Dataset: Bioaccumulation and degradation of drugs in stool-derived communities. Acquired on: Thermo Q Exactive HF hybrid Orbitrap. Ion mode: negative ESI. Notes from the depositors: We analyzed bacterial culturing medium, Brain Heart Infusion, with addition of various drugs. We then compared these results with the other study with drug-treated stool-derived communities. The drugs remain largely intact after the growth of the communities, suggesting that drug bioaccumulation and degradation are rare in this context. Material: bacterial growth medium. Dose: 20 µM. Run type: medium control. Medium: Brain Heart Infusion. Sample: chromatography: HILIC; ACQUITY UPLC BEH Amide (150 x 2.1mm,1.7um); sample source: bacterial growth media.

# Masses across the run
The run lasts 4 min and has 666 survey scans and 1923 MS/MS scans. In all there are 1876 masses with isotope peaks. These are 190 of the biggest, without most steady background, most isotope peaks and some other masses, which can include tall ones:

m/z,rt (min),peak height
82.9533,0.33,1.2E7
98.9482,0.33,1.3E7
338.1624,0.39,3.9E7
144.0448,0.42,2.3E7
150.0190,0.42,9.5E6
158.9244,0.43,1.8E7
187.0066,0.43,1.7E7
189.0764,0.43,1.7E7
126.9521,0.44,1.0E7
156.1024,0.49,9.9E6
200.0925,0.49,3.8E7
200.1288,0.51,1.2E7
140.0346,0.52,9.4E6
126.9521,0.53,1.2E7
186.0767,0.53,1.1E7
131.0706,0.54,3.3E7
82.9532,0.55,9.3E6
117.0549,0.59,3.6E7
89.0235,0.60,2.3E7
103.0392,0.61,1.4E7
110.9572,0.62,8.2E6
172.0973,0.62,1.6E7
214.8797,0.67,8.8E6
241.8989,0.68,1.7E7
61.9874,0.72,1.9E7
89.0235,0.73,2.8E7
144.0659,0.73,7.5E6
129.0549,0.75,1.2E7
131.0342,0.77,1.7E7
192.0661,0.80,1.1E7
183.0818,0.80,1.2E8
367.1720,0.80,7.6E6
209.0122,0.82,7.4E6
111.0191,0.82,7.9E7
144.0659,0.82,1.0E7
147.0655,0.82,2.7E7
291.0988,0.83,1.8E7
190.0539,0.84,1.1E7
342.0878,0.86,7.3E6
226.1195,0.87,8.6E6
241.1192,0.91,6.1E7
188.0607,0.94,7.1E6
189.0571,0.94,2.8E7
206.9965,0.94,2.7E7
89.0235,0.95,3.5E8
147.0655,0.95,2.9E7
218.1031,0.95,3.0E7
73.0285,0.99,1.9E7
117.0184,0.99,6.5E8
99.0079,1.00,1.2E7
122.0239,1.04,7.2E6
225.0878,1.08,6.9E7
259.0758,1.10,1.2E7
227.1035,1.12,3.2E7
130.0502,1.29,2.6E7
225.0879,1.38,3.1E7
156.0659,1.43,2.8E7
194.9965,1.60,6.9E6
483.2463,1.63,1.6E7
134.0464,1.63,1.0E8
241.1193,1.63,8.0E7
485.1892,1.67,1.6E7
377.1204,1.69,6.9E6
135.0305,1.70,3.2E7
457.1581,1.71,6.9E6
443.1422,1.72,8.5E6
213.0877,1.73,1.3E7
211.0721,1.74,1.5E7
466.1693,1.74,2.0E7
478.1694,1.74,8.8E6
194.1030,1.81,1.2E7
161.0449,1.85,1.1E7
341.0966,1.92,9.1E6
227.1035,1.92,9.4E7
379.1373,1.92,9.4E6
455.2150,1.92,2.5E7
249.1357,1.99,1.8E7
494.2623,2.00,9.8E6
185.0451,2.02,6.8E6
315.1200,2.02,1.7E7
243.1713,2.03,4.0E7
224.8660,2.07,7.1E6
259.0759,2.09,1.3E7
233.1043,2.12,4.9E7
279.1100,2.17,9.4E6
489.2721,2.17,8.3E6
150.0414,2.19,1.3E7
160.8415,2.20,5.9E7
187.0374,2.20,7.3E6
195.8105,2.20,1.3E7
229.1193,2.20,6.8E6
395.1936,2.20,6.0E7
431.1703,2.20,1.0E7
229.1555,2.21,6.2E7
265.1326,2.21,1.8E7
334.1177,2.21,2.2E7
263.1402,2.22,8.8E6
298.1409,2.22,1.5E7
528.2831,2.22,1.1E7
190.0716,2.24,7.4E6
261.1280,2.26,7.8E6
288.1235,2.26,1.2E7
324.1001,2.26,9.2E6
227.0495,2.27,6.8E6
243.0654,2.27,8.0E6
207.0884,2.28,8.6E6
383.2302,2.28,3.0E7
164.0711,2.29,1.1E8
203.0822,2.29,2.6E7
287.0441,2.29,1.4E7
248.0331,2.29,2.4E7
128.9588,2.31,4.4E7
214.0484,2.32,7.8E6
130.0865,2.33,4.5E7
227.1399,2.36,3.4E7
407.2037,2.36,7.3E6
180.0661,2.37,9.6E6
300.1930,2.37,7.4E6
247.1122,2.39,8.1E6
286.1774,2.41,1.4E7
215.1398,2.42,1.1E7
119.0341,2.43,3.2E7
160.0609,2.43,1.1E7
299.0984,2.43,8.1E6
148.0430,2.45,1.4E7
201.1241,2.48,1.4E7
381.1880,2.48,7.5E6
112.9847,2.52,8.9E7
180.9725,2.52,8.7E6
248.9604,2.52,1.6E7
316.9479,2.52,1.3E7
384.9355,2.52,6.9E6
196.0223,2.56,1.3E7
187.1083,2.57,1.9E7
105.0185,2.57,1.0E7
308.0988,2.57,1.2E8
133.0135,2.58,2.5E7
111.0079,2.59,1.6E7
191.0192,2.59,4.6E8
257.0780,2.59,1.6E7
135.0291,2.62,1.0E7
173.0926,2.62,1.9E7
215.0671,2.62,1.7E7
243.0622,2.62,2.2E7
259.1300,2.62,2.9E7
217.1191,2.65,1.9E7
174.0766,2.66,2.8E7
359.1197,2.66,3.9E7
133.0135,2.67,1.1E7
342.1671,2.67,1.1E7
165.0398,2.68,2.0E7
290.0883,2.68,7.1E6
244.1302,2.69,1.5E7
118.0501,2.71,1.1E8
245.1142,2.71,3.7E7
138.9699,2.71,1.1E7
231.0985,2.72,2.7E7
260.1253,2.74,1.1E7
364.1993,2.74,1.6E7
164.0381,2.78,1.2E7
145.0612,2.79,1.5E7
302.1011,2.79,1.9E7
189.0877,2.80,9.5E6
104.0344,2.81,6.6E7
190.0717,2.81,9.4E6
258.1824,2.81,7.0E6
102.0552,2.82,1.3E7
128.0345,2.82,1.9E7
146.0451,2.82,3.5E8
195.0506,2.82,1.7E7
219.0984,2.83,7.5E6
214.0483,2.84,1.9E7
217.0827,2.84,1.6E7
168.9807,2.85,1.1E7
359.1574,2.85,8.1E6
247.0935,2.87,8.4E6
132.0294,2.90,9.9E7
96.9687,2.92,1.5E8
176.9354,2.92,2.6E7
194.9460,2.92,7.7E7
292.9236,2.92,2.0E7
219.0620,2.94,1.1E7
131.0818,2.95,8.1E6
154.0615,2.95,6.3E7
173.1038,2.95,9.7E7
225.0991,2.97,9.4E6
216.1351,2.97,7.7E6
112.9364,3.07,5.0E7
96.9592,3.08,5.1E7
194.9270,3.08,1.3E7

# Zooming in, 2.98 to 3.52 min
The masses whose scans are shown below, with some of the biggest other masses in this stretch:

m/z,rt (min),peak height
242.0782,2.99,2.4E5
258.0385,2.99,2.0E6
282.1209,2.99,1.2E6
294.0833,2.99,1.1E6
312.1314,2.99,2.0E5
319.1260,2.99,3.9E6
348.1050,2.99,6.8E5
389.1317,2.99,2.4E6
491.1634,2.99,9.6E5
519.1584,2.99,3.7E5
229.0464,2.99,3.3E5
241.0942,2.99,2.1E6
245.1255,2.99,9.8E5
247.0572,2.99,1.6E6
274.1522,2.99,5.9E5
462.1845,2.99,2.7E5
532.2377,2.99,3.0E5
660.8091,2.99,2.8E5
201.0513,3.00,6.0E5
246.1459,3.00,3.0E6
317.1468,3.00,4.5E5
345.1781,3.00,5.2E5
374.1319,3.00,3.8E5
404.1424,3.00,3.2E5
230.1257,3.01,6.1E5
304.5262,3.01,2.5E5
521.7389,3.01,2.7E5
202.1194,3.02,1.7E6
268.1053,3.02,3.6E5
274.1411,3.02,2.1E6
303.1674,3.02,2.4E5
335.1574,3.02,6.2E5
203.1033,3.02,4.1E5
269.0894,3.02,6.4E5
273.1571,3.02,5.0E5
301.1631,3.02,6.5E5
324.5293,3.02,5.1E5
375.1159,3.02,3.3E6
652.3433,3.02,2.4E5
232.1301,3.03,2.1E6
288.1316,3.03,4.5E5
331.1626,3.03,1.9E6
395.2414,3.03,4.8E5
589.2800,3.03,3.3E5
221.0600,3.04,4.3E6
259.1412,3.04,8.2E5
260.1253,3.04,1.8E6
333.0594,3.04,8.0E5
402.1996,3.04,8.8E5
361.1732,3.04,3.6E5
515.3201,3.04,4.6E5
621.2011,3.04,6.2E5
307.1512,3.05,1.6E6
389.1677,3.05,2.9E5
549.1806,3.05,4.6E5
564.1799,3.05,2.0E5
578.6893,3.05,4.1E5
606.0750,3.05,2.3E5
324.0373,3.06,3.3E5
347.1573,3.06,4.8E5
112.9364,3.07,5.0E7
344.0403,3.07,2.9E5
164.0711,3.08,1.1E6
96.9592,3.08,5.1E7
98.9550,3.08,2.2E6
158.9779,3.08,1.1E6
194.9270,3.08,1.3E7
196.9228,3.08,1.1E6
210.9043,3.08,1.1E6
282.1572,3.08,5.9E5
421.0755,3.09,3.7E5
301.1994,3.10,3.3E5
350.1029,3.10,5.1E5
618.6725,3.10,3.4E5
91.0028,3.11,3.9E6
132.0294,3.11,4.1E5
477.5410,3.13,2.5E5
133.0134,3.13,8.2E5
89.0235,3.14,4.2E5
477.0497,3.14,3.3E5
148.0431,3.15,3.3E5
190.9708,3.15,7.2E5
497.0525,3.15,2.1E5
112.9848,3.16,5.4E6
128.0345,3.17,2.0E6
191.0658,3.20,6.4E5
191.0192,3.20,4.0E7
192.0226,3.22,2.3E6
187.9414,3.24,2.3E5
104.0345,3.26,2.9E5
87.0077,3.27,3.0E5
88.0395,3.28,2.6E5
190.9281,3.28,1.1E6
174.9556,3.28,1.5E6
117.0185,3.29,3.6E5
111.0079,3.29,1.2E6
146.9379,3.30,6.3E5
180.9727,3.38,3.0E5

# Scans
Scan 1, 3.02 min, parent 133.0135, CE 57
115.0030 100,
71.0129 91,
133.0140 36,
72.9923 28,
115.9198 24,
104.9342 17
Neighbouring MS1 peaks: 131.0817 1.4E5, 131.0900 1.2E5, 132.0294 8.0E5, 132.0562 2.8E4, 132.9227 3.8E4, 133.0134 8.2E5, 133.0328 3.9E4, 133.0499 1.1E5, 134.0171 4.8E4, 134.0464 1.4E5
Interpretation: Ion formula C4H5O5-; adduct and structure open. (p = 1.00).
Peaks:
  133.0140 = C4H5O5- precursor
  115.0030 = C4H3O4- (H2O lost)
  72.9923 = C2HO3- (C2H4O2 lost)
  71.0129 = C3H3O2- (CH2O3 lost)

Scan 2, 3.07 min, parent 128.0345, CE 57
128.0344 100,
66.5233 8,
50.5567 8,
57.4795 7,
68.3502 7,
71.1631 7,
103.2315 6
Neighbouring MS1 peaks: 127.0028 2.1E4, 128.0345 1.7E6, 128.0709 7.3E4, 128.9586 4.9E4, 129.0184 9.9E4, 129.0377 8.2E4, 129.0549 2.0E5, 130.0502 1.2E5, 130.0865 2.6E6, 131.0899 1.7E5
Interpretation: Tentative composition C5H6NO3-. A better scan would help confirm this.

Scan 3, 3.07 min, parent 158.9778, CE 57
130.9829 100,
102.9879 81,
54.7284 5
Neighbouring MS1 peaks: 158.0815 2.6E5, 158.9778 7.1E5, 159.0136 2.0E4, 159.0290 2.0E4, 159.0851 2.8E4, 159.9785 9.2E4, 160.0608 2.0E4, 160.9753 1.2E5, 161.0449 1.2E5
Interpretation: Reads as magnesium adduct ion (MgC3H3O6-). A better scan would help confirm this. (p = 0.84)

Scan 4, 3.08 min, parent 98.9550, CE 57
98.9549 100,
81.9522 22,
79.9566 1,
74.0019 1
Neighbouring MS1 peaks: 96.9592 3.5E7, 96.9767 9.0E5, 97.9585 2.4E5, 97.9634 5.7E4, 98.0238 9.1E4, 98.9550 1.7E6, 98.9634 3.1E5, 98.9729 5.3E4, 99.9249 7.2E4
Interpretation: Likely inorganic or metal-containing ion. A better scan would help confirm this. (p = 0.78)

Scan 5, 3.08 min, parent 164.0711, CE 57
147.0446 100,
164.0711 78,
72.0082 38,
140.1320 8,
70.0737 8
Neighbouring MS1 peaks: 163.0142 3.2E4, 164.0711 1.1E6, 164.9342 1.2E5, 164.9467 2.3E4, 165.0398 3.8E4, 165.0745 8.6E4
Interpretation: C9H10NO2-; most likely C9H11NO2 as [M-H]-. No structure assigned. (p = 0.97).
Possible structures for C9H11NO2 [M-H]- (probability):
  Phenylalanine, NC(Cc1ccccc1)C(=O)O 0.14
  other 0.86
Peaks:
  164.0711 = C9H10NO2- precursor
  147.0446 = C9H7O2- (NH3 lost)
  72.0082 = C2H2NO2- (C7H8 lost)

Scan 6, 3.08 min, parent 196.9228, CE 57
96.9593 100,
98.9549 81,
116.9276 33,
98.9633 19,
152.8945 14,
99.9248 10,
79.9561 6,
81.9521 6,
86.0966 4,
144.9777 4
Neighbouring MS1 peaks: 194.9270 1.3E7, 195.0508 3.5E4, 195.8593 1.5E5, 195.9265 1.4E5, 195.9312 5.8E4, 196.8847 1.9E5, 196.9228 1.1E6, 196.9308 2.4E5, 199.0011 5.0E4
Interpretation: Likely inorganic or metal-containing ion. (p = 0.80)

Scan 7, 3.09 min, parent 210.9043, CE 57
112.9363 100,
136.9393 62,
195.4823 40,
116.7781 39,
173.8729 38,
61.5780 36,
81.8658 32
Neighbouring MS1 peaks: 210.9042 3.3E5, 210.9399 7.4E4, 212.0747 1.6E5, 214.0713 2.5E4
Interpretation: Likely inorganic or metal-containing ion. A better scan would help confirm this. (p = 0.78)

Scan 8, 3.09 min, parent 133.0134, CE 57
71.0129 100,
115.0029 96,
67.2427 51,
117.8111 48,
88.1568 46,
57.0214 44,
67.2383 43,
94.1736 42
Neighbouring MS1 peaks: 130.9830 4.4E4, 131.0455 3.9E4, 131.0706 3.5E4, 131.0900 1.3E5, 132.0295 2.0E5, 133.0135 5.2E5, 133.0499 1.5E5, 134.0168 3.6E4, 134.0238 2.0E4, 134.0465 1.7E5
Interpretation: Ion formula C4H5O5-; adduct and structure open. Some main peaks are unassigned, so the spectrum may be mixed.

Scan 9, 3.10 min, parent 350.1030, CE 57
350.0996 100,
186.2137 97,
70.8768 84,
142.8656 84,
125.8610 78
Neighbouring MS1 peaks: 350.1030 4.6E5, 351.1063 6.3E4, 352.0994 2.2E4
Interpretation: Tentative composition C20H16NO5-. A better scan would help confirm this. Some main peaks are unassigned, so the spectrum may be mixed.

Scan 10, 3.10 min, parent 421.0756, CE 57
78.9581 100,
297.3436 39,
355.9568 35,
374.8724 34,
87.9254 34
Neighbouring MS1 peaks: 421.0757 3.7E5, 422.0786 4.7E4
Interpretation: Tentative composition C12H22O14P-. Some main peaks are unassigned, so the spectrum may be mixed.

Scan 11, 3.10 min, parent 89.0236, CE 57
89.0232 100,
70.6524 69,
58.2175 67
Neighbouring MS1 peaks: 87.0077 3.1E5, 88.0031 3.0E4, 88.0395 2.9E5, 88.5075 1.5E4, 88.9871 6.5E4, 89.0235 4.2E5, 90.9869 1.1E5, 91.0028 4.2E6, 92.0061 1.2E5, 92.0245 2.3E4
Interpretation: Tentative composition C3H5O3-. May be an in-source fragment. Some main peaks are unassigned, so the spectrum may be mixed.

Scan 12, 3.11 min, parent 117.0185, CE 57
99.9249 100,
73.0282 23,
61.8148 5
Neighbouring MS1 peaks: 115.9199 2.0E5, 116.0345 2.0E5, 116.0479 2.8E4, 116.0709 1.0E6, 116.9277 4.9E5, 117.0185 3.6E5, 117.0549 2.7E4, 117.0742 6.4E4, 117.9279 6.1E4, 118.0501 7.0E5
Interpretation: Ion formula C4H5O4-; adduct and structure open. The spectrum may be mixed.

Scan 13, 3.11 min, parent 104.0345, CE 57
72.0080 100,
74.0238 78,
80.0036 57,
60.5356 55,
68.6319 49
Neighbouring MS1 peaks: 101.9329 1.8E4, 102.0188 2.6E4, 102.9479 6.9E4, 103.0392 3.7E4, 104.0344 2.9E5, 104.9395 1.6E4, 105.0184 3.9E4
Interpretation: Ion formula C3H6NO3-; adduct and structure open. A better scan would help confirm this. (p = 0.98).
Possible structures for C3H7NO3 [M-H]- (probability):
  SERINE, NC(CO)C(=O)O 0.19
  2,3-dihydroxypropanamide, NC(=O)C(O)CO 0.04
  other 0.77
Peaks:
  74.0238 = C2H4NO2- (CH2O lost)
  72.0080 = C2H2NO2- (CH4O lost)

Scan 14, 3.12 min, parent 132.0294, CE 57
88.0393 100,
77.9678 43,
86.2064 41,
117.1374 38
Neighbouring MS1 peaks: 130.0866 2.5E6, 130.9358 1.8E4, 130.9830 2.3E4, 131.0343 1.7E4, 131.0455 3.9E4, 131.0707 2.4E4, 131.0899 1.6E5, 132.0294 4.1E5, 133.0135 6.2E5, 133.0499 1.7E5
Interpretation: Tentative composition C4H6NO4-. Some main peaks are unassigned, so the spectrum may be mixed.

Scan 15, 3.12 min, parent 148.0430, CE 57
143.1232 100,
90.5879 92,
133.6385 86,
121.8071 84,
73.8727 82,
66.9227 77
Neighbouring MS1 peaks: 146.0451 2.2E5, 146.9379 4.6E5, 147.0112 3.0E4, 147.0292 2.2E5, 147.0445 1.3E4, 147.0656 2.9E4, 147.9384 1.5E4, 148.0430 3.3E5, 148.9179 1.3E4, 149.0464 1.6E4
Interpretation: Tentative composition C5H8NO4-. The selected precursor is its M+2 isotope peak.

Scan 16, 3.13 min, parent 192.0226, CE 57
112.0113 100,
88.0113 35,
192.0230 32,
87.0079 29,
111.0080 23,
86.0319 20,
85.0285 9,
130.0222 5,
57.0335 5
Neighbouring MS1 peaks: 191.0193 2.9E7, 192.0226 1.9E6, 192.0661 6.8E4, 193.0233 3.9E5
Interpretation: Ion formula C6H7O7-; adduct and structure open. The selected precursor is its M+1 isotope peak.

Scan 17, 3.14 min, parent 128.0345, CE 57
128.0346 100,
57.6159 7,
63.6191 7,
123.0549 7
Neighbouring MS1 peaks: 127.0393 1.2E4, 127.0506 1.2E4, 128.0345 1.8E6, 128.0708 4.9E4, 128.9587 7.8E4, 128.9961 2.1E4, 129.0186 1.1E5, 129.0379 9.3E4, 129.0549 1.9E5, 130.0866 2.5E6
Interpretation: Tentative composition C5H6NO3-. A better scan would help confirm this.

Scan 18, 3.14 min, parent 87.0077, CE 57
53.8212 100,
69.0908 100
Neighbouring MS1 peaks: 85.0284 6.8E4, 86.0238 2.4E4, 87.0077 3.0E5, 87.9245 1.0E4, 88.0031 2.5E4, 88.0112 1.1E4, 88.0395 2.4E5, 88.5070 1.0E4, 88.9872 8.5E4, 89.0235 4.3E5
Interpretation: Tentative composition C3H3O3-. Another ion of the same compound would help confirm this. Some main peaks are unassigned, so the spectrum may be mixed.

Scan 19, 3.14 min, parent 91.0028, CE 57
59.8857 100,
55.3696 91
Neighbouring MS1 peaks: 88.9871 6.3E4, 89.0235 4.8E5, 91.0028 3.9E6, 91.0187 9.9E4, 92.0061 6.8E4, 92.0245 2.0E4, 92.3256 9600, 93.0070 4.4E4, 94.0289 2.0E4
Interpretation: Tentative composition C2H3O4-. May be an in-source fragment. Some main peaks are unassigned, so the spectrum may be mixed.

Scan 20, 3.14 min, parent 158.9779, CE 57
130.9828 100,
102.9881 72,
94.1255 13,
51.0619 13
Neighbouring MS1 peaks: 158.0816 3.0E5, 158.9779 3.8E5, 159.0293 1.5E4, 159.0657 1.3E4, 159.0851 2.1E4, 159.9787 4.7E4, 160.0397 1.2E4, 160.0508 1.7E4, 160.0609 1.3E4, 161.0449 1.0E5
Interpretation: Reads as magnesium adduct ion (MgC3H3O6-). A better scan would help confirm this. (p = 0.84)

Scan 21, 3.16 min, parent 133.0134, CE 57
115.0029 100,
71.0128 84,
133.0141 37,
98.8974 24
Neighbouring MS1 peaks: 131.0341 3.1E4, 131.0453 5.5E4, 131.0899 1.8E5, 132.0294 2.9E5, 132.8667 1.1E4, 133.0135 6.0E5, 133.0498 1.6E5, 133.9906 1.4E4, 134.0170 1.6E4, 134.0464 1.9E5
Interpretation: Ion formula C4H5O5-; adduct and structure open. (p = 0.92).
Peaks:
  133.0141 = C4H5O5- precursor
  115.0029 = C4H3O4- (H2O lost)
  71.0128 = C3H3O2- (CH2O3 lost)

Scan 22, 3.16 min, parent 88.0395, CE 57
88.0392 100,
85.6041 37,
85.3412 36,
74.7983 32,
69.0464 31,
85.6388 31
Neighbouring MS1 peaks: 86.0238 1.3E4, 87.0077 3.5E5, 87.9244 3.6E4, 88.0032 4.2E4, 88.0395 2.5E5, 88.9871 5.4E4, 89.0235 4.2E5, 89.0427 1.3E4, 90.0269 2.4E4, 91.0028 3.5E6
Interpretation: Tentative composition C3H6NO2-. May be an in-source fragment. Some main peaks are unassigned, so the spectrum may be mixed.

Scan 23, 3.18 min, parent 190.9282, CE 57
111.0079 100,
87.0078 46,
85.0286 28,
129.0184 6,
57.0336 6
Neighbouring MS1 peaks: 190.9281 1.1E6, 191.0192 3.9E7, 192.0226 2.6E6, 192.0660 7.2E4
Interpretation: Likely inorganic or metal-containing ion. A better scan would help confirm this. (p = 0.78) The spectrum may be mixed.

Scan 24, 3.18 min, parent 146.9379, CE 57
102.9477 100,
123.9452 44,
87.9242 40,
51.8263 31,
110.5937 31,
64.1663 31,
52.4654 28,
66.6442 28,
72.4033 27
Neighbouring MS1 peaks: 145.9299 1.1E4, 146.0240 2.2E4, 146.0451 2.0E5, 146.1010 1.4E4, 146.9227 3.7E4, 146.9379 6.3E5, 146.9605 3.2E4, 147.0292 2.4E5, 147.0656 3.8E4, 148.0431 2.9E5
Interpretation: Reads as iron adduct ion (FeC2H3O4-). (p = 0.96)

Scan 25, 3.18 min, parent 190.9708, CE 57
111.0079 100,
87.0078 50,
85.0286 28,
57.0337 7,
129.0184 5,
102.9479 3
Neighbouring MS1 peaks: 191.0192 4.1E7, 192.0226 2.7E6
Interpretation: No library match. No formula scored well. The spectrum may be mixed.

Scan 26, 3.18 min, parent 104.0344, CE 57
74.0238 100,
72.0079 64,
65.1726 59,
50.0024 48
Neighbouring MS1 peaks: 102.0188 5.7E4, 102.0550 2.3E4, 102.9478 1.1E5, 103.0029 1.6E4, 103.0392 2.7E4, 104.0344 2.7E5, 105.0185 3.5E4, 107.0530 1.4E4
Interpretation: C3H6NO3-; most likely C3H7NO3 as [M-H]-. No structure assigned. (p = 0.88).
Possible structures for C3H7NO3 [M-H]- (probability):
  SERINE, NC(CO)C(=O)O 0.15
  2,3-dihydroxypropanamide, NC(=O)C(O)CO 0.04
  other 0.81
Peaks:
  74.0238 = C2H4NO2- (CH2O lost)
  72.0079 = C2H2NO2- (CH4O lost)
  50.0024 = C3N- (3 H2O lost)

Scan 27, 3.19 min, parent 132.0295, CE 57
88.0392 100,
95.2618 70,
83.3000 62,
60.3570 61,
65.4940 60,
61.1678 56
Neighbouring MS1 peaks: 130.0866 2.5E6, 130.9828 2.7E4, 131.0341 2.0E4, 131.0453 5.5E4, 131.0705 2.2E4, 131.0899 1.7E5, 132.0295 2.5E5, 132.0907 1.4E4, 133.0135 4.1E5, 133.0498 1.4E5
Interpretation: Ion formula C4H6NO4-; adduct and structure open. A better scan would help confirm this. Some main peaks are unassigned, so the spectrum may be mixed.

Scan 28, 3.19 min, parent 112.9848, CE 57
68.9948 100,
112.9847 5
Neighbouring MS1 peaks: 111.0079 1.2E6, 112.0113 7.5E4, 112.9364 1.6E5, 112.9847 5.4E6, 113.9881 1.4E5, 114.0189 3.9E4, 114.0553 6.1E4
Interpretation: C2F3O2-; most likely C2HF3O2 as [M-H]-. No structure assigned. A better scan would help confirm this. (p = 0.91).
Possible structures for C2HF3O2 [M-H]- (probability):
  Trifluoroacetic acid, O=C(O)C(F)(F)F 0.44
  2,2-difluoro-2-hydroxyacetyl fluoride, O=C(F)C(O)(F)F 0.05
  3,3,4-trifluorodioxetane, FC1OOC1(F)F 0.03
  other 0.48
Peaks:
  112.9847 = C2F3O2- precursor
  68.9948 = CF3- (CO2 lost)

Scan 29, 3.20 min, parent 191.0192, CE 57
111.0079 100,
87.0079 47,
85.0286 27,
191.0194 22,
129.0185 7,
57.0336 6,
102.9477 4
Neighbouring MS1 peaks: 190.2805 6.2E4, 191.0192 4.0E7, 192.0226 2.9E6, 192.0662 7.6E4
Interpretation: C6H8O7, seen as [M-H]-. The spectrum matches Citric acid, O=C(O)CC(O)(CC(=O)O)C(=O)O (MSI level 2).
Peaks:
  191.0194 = C6H7O7- precursor
  129.0185 = C5H5O4- (CH2O3 lost)
  111.0079 = C5H3O3- (CH4O4 lost)
  87.0079 = C3H3O3-
  85.0286 = C4H5O2-
  57.0336 = C3H5O-

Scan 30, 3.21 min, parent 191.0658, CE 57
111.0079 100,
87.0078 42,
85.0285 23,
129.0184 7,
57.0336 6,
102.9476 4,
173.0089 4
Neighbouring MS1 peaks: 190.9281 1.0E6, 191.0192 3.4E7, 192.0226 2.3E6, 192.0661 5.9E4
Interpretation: Tentative composition C6H11N2O5-. A better scan would help confirm this. (p = 0.78) The spectrum may be mixed.
Peaks:
  129.0184 = C5H5O4- (CH6N2O lost)
  111.0079 = C5H3O3-
  87.0078 = C3H3O3-
  85.0285 = C4H5O2-
  57.0336 = C3H5O-

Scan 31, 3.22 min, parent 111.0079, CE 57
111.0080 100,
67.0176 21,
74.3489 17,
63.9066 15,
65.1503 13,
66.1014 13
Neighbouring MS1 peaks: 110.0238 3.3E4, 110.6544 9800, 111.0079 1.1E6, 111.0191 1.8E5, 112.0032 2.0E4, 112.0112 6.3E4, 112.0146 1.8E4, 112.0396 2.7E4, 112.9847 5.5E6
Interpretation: Ion formula C5H3O3-; adduct and structure open. A better scan would help confirm this.

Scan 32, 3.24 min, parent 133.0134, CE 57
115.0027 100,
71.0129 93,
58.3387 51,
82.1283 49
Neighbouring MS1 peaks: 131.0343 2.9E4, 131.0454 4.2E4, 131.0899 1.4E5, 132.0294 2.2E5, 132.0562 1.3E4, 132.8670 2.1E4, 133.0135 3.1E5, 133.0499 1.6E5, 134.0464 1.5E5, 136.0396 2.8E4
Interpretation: Ion formula C4H5O5-; adduct and structure open. (p = 0.92).
Peaks:
  115.0027 = C4H3O4- (H2O lost)
  71.0129 = C3H3O2- (CH2O3 lost)

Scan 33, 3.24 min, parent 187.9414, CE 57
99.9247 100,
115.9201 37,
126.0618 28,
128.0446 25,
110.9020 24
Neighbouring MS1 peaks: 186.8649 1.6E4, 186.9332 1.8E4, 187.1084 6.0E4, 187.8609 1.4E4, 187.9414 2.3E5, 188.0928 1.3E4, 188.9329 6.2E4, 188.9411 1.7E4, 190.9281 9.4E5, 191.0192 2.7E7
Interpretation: Likely inorganic or metal-containing ion. (p = 0.65)

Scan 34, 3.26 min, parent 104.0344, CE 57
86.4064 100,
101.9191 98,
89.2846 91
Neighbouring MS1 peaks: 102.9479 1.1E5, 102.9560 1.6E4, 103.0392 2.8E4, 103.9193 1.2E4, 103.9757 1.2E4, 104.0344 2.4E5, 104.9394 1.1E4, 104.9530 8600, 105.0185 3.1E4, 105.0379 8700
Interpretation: Tentative composition C3H6NO3-. A better scan would help confirm this. Some main peaks are unassigned, so the spectrum may be mixed.

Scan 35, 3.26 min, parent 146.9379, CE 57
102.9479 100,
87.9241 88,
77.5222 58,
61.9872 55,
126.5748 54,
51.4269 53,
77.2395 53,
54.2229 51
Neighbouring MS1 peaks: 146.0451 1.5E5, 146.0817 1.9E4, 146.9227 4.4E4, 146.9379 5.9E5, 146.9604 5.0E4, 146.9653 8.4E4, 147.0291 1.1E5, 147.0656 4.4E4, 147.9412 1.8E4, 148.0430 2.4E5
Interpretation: Likely inorganic or metal-containing ion. (p = 0.80)

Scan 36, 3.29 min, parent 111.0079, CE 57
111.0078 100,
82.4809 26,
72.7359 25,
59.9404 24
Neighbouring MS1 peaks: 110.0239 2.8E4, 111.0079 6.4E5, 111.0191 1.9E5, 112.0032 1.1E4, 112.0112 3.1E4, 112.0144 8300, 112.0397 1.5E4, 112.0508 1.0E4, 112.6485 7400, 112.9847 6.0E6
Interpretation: Ion formula C5H3O3-; adduct and structure open. A better scan would help confirm this.

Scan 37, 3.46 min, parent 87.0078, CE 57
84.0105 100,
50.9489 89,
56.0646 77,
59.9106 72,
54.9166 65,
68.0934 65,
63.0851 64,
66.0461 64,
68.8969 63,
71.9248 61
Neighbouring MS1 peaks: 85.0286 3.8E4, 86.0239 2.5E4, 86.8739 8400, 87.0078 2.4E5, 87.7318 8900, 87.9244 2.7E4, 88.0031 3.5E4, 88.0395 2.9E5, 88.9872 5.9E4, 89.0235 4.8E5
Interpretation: Tentative composition C3H3O3-. Another ion of the same compound would help confirm this. Some main peaks are unassigned, so the spectrum may be mixed.

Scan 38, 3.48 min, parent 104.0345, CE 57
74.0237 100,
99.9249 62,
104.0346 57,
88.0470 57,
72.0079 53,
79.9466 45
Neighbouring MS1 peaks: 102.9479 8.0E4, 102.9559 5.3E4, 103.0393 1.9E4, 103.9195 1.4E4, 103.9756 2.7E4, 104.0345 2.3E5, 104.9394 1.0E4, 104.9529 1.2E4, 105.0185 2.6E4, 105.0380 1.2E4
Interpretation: Tentative composition C3H6NO3-.

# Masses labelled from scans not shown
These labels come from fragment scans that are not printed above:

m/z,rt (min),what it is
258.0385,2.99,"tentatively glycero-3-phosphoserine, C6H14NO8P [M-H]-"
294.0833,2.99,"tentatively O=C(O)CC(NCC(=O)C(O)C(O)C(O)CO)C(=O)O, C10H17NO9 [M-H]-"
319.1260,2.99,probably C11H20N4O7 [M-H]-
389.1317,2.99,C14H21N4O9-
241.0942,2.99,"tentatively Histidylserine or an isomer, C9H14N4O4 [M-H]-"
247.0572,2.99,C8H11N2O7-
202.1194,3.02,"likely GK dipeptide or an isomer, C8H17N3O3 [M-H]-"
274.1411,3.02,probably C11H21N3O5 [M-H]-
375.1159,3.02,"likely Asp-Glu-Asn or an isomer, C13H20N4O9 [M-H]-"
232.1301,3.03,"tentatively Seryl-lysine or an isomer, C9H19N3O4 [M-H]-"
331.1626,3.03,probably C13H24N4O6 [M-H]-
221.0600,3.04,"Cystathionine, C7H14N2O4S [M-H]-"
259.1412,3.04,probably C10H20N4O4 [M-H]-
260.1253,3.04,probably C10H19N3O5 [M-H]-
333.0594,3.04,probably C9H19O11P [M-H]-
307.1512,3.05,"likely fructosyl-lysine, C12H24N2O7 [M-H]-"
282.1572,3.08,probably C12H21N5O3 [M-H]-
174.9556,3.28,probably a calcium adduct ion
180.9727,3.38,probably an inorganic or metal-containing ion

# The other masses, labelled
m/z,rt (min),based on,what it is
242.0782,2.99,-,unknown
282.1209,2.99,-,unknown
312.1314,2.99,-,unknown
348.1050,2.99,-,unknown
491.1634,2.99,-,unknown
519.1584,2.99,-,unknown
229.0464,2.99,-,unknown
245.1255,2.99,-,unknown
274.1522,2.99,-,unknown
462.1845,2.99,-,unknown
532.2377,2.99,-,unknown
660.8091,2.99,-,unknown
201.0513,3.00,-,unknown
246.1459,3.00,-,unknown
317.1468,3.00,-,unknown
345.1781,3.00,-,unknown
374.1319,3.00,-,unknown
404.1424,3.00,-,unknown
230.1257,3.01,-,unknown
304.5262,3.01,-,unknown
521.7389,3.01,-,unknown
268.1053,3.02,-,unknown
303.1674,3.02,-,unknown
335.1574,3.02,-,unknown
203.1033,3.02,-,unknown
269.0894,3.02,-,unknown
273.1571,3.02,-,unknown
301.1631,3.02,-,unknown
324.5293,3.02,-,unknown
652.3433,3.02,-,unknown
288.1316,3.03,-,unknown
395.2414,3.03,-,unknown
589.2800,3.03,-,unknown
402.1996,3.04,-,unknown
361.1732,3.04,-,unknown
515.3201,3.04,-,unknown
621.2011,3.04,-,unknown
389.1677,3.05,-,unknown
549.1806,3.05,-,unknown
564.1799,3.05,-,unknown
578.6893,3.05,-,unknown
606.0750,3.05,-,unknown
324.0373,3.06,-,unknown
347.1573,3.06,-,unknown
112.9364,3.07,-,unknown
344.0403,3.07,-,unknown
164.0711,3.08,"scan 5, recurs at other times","probably C9H11NO2 [M-H]- (perhaps background, or a peak's tail)"
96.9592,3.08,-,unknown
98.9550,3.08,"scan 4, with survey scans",probably an isotope peak of 96.9592
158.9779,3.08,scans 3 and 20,probably a magnesium adduct ion
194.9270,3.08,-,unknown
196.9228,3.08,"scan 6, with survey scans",probably an isotope peak of 194.9270
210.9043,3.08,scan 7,probably an inorganic or metal-containing ion
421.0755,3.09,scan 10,tentatively C12H22O14P- (the spectrum may be mixed)
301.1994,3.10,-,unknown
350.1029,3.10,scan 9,tentatively C20H16NO5- (the spectrum may be mixed)
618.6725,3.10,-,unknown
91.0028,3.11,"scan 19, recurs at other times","tentatively C2H3O4- (the spectrum may be mixed) (perhaps background, or a peak's tail)"
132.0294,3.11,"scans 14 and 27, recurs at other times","tentatively C4H6NO4- (the spectrum may be mixed) (perhaps background, or a peak's tail)"
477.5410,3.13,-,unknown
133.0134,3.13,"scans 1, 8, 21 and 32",C4H5O5-
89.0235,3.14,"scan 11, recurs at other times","tentatively C3H5O3- (the spectrum may be mixed) (perhaps background, or a peak's tail)"
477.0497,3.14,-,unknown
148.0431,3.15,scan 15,perhaps an isotope peak of C5H8NO4-
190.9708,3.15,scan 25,unknown
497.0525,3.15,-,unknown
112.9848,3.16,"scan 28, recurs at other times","probably C2HF3O2 [M-H]- (perhaps background, or a peak's tail)"
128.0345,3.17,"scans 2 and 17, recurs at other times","tentatively C5H6NO3- (perhaps background, or a peak's tail)"
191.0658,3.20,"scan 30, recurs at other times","tentatively C6H11N2O5- (the spectrum may be mixed) (perhaps background, or a peak's tail)"
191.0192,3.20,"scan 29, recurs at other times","putatively Citric acid, C6H8O7 [M-H]- (perhaps background, or a peak's tail)"
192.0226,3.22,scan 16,perhaps an isotope peak of C6H7O7-
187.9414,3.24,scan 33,probably an inorganic or metal-containing ion
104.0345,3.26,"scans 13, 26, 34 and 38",probably C3H7NO3 [M-H]-
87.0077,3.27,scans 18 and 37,tentatively C3H3O3- (the spectrum may be mixed)
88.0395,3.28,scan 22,tentatively C3H6NO2- (the spectrum may be mixed)
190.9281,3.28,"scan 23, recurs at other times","probably an inorganic or metal-containing ion (perhaps background, or a peak's tail)"
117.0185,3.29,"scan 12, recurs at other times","probably C4H5O4- (the spectrum may be mixed) (perhaps background, or a peak's tail)"
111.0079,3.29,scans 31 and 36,probably C5H3O3-
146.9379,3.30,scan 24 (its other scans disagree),probably an iron adduct ion